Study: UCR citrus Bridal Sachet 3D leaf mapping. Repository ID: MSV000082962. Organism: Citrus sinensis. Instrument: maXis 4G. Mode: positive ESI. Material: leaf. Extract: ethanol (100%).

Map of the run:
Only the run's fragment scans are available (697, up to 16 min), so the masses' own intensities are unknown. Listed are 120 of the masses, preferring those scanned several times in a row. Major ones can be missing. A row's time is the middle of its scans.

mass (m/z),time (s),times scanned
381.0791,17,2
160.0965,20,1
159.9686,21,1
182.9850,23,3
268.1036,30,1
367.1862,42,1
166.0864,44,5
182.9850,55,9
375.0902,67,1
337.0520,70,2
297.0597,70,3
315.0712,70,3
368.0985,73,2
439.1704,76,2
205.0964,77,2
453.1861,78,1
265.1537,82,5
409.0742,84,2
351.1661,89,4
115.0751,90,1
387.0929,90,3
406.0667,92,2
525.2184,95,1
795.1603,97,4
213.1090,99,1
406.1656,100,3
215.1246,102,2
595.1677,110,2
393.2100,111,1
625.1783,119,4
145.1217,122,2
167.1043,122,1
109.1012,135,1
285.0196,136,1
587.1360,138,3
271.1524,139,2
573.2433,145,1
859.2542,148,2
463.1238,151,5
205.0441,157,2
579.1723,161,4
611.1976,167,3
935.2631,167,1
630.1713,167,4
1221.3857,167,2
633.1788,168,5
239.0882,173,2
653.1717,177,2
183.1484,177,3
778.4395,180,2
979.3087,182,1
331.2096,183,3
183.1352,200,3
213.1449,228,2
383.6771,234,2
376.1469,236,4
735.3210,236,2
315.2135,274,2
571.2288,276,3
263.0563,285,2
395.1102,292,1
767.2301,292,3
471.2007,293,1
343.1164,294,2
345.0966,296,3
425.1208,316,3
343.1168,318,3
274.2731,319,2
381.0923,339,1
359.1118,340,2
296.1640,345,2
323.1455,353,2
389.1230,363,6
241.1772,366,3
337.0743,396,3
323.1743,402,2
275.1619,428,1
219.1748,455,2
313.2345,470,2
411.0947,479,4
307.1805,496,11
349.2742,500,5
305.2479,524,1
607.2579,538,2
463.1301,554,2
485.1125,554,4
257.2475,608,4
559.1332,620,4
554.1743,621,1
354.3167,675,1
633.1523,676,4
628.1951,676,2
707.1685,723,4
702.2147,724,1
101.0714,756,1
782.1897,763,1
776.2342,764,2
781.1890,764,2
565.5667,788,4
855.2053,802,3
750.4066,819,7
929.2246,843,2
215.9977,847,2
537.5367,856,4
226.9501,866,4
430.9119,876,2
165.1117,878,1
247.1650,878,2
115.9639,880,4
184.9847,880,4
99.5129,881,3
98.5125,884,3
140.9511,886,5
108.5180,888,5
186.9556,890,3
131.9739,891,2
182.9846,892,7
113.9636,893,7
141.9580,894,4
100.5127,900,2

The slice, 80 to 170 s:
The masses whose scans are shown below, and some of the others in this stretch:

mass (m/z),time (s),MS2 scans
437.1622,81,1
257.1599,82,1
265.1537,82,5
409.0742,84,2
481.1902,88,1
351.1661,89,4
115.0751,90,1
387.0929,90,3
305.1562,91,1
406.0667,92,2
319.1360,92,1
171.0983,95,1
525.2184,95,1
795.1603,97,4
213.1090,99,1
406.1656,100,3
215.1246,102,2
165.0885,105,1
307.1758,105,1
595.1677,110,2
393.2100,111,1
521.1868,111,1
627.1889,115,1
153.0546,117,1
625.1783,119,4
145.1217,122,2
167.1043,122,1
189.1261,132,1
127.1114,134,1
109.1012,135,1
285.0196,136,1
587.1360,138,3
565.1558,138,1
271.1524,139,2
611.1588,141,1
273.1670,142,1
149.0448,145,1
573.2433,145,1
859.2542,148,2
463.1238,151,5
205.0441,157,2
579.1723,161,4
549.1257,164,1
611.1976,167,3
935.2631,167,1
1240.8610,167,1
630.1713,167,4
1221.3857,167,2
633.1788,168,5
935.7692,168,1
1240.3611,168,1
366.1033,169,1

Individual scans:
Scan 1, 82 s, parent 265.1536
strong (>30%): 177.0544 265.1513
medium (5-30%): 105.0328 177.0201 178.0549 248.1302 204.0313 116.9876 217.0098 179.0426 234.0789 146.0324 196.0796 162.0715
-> [M+H]+ of C14H20N2O3; probably Feruloylputrescine, COc1cc(C=CC(=O)NCCCCN)ccc1O or a near isomer.
Ranked candidates for C14H20N2O3 [M+H]+:
Feruloylputrescine, COc1cc(C=CC(=O)NCCCCN)ccc1O 0.50
COc1ccc(C=CC(=O)NCCCCN)cc1O 0.11
something else 0.39
Peak assignments:
105.0328 C7H5O+
177.0544 C10H9O3+
265.1513 C14H21N2O3+ (precursor)

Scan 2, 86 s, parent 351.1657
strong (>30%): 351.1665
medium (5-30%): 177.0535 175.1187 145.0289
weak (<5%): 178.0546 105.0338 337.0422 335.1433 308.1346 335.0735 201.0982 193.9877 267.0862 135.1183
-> Ion C16H23N4O5+, likely [M+H]+ of C16H22N4O5; structure open. This scan alone may not settle the call.
Ranked candidates for C16H22N4O5 [M+H]+:
COc1cc(C=CC(=O)NC(CCCNC(=N)N)C(=O)O)ccc1O (in silico) 0.08
COc1ccc(C=CC(=O)NC(CCCN=C(N)N)C(=O)O)cc1O 0.05
COc1cc(C=CC(=O)OC(=O)C(N)CCCN=C(N)N)ccc1O 0.03
something else 0.84
Peak assignments:
105.0338 C7H5O+
145.0289 C9H5O2+
175.1187 C6H15N4O2+
177.0535 C10H9O3+
201.0982 C7H13N4O3+
267.0862 C14H11N4O2+
351.1665 C16H23N4O5+ (precursor)

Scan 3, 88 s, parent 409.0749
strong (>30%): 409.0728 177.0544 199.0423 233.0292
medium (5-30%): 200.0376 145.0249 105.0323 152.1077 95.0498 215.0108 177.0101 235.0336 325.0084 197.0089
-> Ion C16H18NaO11+, likely [M+Na]+ of C16H18O11; structure open. This scan alone may not settle the call.
Ranked candidates for C16H18O11 [M+Na]+:
O-Feruloylgalactaric acid, COc1cc(C=CC(=O)OC(C(=O)O)C(O)C(O)C(O)C(=O)O)ccc1O 0.23
something else 0.77
Peak assignments:
95.0498 C6H7O+
105.0323 C7H5O+
145.0249 C7H6NaO2+
177.0544 C10H9O3+
197.0089 C8H5O6+
199.0423 C5H11O8+
233.0292 C8H9O8+
409.0728 C16H18NaO11+ (precursor)

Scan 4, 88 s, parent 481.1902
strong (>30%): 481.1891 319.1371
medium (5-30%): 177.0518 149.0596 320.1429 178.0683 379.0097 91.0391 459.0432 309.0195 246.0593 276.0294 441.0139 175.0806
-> Tentative composition C18H34NaO13+. Another ion of the same compound would help confirm this.
Peak assignments:
91.0391 C3H7O3+
149.0596 C9H9O2+
481.1891 C18H34NaO13+ (precursor)

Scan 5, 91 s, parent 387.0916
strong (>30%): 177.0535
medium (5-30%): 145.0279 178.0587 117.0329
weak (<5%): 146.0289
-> Tentatively O-Feruloylgalactaric acid, COc1cc(C=CC(=O)OC(C(=O)O)C(O)C(O)C(O)C(=O)O)ccc1O (C16H18O11, [M+H]+).
Ranked candidates for C16H18O11 [M+H]+:
O-Feruloylgalactaric acid, COc1cc(C=CC(=O)OC(C(=O)O)C(O)C(O)C(O)C(=O)O)ccc1O 0.50
something else 0.50
Peak assignments:
117.0329 C8H5O+
145.0279 C9H5O2+
177.0535 C10H9O3+

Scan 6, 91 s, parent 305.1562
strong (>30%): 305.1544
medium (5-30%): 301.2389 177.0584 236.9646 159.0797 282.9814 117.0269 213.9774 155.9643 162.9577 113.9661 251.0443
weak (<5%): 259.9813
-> The ion is C12H26NaO7+. Another ion of the same compound would help confirm this.

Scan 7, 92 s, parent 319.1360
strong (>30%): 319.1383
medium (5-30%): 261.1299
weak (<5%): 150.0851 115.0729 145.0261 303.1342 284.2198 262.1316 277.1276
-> Tentative composition C12H24NaO8+.

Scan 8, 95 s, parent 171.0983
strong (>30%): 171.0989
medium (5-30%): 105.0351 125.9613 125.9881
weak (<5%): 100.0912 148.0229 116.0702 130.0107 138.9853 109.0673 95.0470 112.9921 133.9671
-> Tentative composition C7H16NaO3+. Another ion of the same compound would help confirm this.

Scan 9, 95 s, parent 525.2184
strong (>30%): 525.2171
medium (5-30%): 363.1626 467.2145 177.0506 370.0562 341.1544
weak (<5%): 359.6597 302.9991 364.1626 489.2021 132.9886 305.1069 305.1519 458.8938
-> Tentative composition C20H38NaO14+. Another ion of the same compound would help confirm this.
Peak assignments:
305.1069 C9H21O11+
341.1544 C15H26NaO7+
467.2145 C20H35O12+
525.2171 C20H38NaO14+ (precursor)

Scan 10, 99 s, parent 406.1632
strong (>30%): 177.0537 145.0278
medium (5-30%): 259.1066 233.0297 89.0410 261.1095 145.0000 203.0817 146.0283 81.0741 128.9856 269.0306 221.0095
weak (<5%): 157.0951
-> Tentative composition C24H24NO5+. This scan alone may not settle the call.
Peak assignments:
145.0278 C9H5O2+
177.0537 C10H9O3+

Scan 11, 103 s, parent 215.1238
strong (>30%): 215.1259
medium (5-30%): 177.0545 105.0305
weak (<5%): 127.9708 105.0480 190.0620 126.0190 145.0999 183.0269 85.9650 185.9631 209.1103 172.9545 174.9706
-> Tentative composition C9H20NaO4+. Another ion of the same compound would help confirm this.

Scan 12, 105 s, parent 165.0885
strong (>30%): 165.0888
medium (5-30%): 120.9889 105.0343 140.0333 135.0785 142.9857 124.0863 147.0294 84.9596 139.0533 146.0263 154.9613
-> The ion is C8H14NaO2+. Another ion of the same compound would help confirm this.

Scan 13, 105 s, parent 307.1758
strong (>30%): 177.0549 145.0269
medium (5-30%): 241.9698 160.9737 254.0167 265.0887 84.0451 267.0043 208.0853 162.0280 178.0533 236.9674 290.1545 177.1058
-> Tentatively Feruloyl agmatine, COc1cc(C=CC(=O)NCCCCNC(=N)N)ccc1O (C15H22N4O3, [M+H]+).
Ranked candidates for C15H22N4O3 [M+H]+:
Feruloyl agmatine, COc1cc(C=CC(=O)NCCCCNC(=N)N)ccc1O 0.59
something else 0.41
Peak assignments:
84.0451 C4H6NO+
145.0269 C9H5O2+
162.0280 C7H4N3O2+
177.0549 C10H9O3+
208.0853 C13H10N3+

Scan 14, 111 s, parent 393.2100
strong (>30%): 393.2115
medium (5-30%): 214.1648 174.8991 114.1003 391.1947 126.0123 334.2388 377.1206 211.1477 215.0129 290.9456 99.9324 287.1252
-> The ion is C16H34NaO9+. Another ion of the same compound would help confirm this.

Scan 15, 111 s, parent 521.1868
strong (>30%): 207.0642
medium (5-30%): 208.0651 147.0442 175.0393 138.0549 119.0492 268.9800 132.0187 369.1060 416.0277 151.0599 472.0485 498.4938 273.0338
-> Tentative composition C22H33O14+.
Peak assignments:
119.0492 C8H7O+
147.0442 C9H7O2+
151.0599 C5H11O5+
175.0393 C10H7O3+
207.0642 C11H11O4+

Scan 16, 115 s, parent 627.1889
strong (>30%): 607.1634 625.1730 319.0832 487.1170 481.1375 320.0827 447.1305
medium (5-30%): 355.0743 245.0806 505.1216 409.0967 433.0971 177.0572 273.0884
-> Tentative composition C28H35O16+.
Ranked candidates for C28H34O16 [M+H]+:
COc1ccc(C2Oc3cc(OC4OC(CO)C(O)C(O)C4OC4OC(C)C(O)C(O)C4O)cc(O)c3C(=O)C2O)cc1O 0.17
COc1cc(O)c(C2CC(=O)c3c(O)cc(OC4OC(COC5OC(C)C(O)C(O)C5O)C(O)C(O)C4O)cc3O2)cc1O 0.08
COc1ccc(C=CC(=O)c2c(O)cc(OC3OC(COC4OC(O)C(O)C(O)C4O)C(O)C(O)C3O)cc2OC)cc1O 0.04
something else 0.71
Peak assignments:
245.0806 C14H13O4+
273.0884 C19H13O2+
409.0967 C15H21O13+
433.0971 C17H21O13+
505.1216 C20H25O15+

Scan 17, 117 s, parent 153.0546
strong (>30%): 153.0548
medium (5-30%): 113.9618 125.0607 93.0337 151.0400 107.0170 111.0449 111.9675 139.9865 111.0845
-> Ion C8H9O3+, likely [M+H]+ of C8H8O3; structure open.

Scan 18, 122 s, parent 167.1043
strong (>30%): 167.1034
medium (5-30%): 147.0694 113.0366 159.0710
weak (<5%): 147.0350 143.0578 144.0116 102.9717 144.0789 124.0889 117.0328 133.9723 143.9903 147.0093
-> Tentative composition C6H11N6+. This scan alone may not settle the call.

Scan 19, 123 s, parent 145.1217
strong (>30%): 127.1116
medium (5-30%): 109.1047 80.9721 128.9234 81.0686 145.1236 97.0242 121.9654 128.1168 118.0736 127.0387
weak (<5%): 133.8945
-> Ion C8H17O2+, likely [M+H]+ of C8H16O2; structure open. This scan alone may not settle the call.
Peak assignments:
81.0686 C6H9+
127.1116 C8H15O+

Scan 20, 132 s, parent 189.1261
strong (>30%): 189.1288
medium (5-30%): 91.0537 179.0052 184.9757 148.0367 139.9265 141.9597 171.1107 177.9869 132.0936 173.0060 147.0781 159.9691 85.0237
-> Precursor loses C3H6 to 147.0781. No confident formula. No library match.

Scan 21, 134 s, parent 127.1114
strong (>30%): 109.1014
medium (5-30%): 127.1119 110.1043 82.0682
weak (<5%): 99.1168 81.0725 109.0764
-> Ion C8H15O+, likely [M+H]+ of C8H14O; structure open. This scan alone may not settle the call.
Peak assignments:
99.1168 C7H15+
109.1014 C8H13+
127.1119 C8H15O+ (precursor)

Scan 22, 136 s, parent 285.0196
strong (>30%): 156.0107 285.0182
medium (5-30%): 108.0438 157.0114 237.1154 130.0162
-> Likely Sulfachloropyridazine, Nc1ccc(S(=O)(=O)Nc2ccc(Cl)nn2)cc1 (C10H9ClN4O2S, [M+H]+). Likely class: Benzene and substituted derivatives.
Ranked candidates for C10H9ClN4O2S [M+H]+:
Sulfachloropyridazine, Nc1ccc(S(=O)(=O)Nc2ccc(Cl)nn2)cc1 0.88
Sulfaclozine, Nc1ccc(S(=O)(=O)Nc2cncc(Cl)n2)cc1 0.04
something else 0.08
Peak assignments:
108.0438 C6H6NO+
130.0162 C4H5ClN3+ (*Nc1ccc(Cl)nn1)
156.0107 C6H6NO2S+ (*S(=O)(=O)c1ccc(N)cc1)
285.0182 C10H10ClN4O2S+ (precursor)

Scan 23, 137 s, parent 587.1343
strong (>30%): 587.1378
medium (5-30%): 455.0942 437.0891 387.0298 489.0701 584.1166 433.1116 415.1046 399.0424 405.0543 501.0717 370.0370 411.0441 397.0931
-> Tentative composition C26H28NaO14+.
Peak assignments:
405.0543 C20H14NaO8+
455.0942 C21H20NaO10+
587.1378 C26H28NaO14+ (precursor)

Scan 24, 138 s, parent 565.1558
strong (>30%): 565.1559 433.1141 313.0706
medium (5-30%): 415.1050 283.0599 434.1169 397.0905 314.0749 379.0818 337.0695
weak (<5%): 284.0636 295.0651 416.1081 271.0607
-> Ion C26H29O14+, likely [M+H]+ of C26H28O14; structure open. Likely class: Flavonoids.
Ranked candidates for C26H28O14 [M+H]+:
Isovitexin 2''-O-arabinoside, O=c1cc(-c2ccc(O)cc2)oc2cc(O)c(C3OC(CO)C(O)C(O)C3OC3OCC(O)C(O)C3O)c(O)c12 0.10
O=c1cc(-c2ccc(O)cc2)oc2c(C3OC(CO)C(O)C(O)C3OC3OCC(O)C(O)C3O)c(O)cc(O)c12 0.06
O=c1cc(-c2ccc(O)cc2)oc2c(C3OC(CO)C(O)C(O)C3OC3OC(CO)C(O)C3O)c(O)cc(O)c12 0.04
something else 0.80
Peak assignments:
271.0607 C15H11O5+
283.0599 C16H11O5+
295.0651 C10H15O10+
313.0706 C17H13O6+
337.0695 C19H13O6+
397.0905 C21H17O8+
415.1050 C14H23O14+
433.1141 C21H21O10+
565.1559 C26H29O14+ (precursor)

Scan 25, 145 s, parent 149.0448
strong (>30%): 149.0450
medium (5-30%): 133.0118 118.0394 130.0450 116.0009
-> Tentative composition C5H9O5+. This scan alone may not settle the call.

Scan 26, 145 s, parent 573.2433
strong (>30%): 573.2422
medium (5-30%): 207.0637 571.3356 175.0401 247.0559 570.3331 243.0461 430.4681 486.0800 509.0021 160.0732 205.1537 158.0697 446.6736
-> Tentative composition C29H37N2O10+. This scan alone may not settle the call.
Peak assignments:
205.1537 C9H21N2O3+
207.0637 C11H11O4+
243.0461 C5H11N2O9+
247.0559 C8H11N2O7+
573.2422 C29H37N2O10+ (precursor)

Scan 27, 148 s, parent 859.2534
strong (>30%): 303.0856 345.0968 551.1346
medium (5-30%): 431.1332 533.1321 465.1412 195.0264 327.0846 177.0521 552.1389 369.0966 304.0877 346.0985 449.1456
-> Ion C37H47O23+, likely [M+H]+ of C37H46O23; structure open. Likely class: Flavonoids.
Peak assignments:
195.0264 C9H7O5+
303.0856 C16H15O6+
327.0846 C18H15O6+
345.0968 C18H17O7+
369.0966 C20H17O7+
431.1332 C22H23O9+
551.1346 C25H27O14+

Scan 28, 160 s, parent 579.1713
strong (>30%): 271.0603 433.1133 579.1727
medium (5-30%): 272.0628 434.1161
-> [M+H]+ of C27H30O14; a weak lead is Isorhoifolin, CC1OC(OCC2OC(Oc3cc(O)c4c(=O)cc(-c5ccc(O)cc5)oc4c3)C(O)C(O)C2O)C(O)C(O)C1O or something close to it.
Peak assignments:
271.0603 C15H11O5+
433.1133 C21H21O10+
579.1727 C27H31O14+ (precursor)

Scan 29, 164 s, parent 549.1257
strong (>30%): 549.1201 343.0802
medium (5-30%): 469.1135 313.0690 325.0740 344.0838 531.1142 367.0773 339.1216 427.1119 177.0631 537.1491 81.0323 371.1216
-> Tentative composition C25H25O14+.
Peak assignments:
81.0323 C5H5O+
313.0690 C17H13O6+
325.0740 C11H17O11+
339.1216 C20H19O5+
343.0802 C18H15O7+
367.0773 C20H15O7+
469.1135 C24H21O10+
531.1142 C25H23O13+
549.1201 C25H25O14+ (precursor)

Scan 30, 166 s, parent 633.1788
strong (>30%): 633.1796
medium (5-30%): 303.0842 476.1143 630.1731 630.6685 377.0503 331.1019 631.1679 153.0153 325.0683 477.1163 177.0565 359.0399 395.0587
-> [M+Na]+ of C28H34O15; probably COc1cc(C2CC(=O)c3c(O)cc(OC4OC(CO)C(O)C(O)C4OC4OC(C)C(O)C(O)C4O)cc3O2)ccc1O or a near isomer.
Peak assignments:
153.0153 C5H6NaO4+
633.1796 C28H34NaO15+ (precursor)

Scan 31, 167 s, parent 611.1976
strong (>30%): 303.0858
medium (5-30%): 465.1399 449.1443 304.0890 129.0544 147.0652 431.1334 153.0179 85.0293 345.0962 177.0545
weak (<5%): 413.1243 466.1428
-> Appears at about the same time as scan 30, and together they fit one molecule, C28H34O15, as [M+Na]+ there and [M+H]+ here. Going by this scan only: [M+H]+ of Hesperidin (C28H34O15); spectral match. COc1ccc(C2CC(=O)c3c(O)cc(OC4OC(COC5OC(C)C(O)C(O)C5O)C(O)C(O)C4O)cc3O2)cc1O Isomers are not excluded.
Peak assignments:
85.0293 C4H5O2+
129.0544 C6H9O3+
147.0652 C6H11O4+
153.0179 C7H5O4+
177.0545 C10H9O3+
303.0858 C16H15O6+
345.0962 C18H17O7+
431.1334 C22H23O9+
449.1443 C22H25O10+
465.1399 C22H25O11+

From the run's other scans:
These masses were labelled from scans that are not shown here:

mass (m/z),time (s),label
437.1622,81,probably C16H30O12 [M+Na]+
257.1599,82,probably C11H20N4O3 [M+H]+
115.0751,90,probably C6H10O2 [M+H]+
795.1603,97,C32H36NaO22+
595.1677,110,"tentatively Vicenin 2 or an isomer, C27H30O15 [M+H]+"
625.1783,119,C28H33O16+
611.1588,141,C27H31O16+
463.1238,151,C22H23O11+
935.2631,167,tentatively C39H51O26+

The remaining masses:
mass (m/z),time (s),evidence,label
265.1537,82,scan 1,"likely Feruloylputrescine or an isomer, C14H20N2O3 [M+H]+"
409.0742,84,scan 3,probably C16H18O11 [M+Na]+
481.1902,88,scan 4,tentatively C18H34NaO13+
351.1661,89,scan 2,probably C16H22N4O5 [M+H]+
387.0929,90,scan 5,"tentatively O-Feruloylgalactaric acid, C16H18O11 [M+H]+"
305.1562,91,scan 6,probably C12H26NaO7+
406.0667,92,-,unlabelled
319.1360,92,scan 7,tentatively C12H24NaO8+
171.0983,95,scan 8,tentatively C7H16NaO3+
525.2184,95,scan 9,tentatively C20H38NaO14+
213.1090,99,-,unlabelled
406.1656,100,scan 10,tentatively C24H24NO5+
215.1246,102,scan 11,tentatively C9H20NaO4+
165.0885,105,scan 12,probably C8H14NaO2+
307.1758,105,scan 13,"tentatively Feruloyl agmatine, C15H22N4O3 [M+H]+"
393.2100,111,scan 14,probably C16H34NaO9+
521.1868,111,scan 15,tentatively C22H33O14+
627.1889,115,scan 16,tentatively C28H35O16+
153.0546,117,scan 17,probably C8H8O3 [M+H]+
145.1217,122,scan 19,probably C8H16O2 [M+H]+
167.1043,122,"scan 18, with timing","tentatively C6H11N6+, though it may just be [M+Na]+ of the molecule that gives 145.1217 (C8H16O2)"
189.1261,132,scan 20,unlabelled
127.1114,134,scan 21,probably C8H14O [M+H]+
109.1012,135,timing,probably [M+H-H2O]+ of the molecule that gives 127.1114 (C8H14O)
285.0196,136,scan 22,"likely Sulfachloropyridazine, C10H9ClN4O2S [M+H]+, often an added standard"
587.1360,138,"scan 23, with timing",probably [M+Na]+ of the molecule that gives 565.1558 (C26H28O14)
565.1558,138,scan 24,probably C26H28O14 [M+H]+
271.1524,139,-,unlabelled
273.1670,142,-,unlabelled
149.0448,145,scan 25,tentatively C5H9O5+
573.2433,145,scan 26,tentatively C29H37N2O10+
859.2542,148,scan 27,probably C37H46O23 [M+H]+
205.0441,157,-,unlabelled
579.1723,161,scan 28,"tentatively Isorhoifolin or an isomer, C27H30O14 [M+H]+"
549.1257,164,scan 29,tentatively C25H25O14+
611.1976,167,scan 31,"putatively Hesperidin or an isomer, C28H34O15 [M+H]+"
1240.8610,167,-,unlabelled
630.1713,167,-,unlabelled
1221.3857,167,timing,probably [2M+H]+ of the molecule that gives 611.1976 (putatively Hesperidin or an isomer)
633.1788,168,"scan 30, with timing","likely COc1cc(C2CC(=O)c3c(O)cc(OC4OC(CO)C(O)C(O)C4OC4OC(C)C(O)C(O)C4O)cc3O2)ccc1O or an isomer, C28H34O15 [M+Na]+, though it may just be [M+Na]+ of the molecule that gives 611.1976 (putatively Hesperidin or an isomer)"
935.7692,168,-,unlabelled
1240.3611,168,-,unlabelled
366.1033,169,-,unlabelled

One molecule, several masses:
- At 134 s, 2 masses probably come from one molecule, C8H14O: 127.1114 [M+H]+ and 109.1012 [M+H-H2O]+.
- At 138 s, 2 masses probably come from one molecule, C26H28O14: 565.1558 [M+H]+ and 587.1360 [M+Na]+.
- At 167 s, 2 masses probably come from one molecule, putatively Hesperidin or an isomer (C28H34O15): 611.1976 [M+H]+ and 1221.3857 [2M+H]+.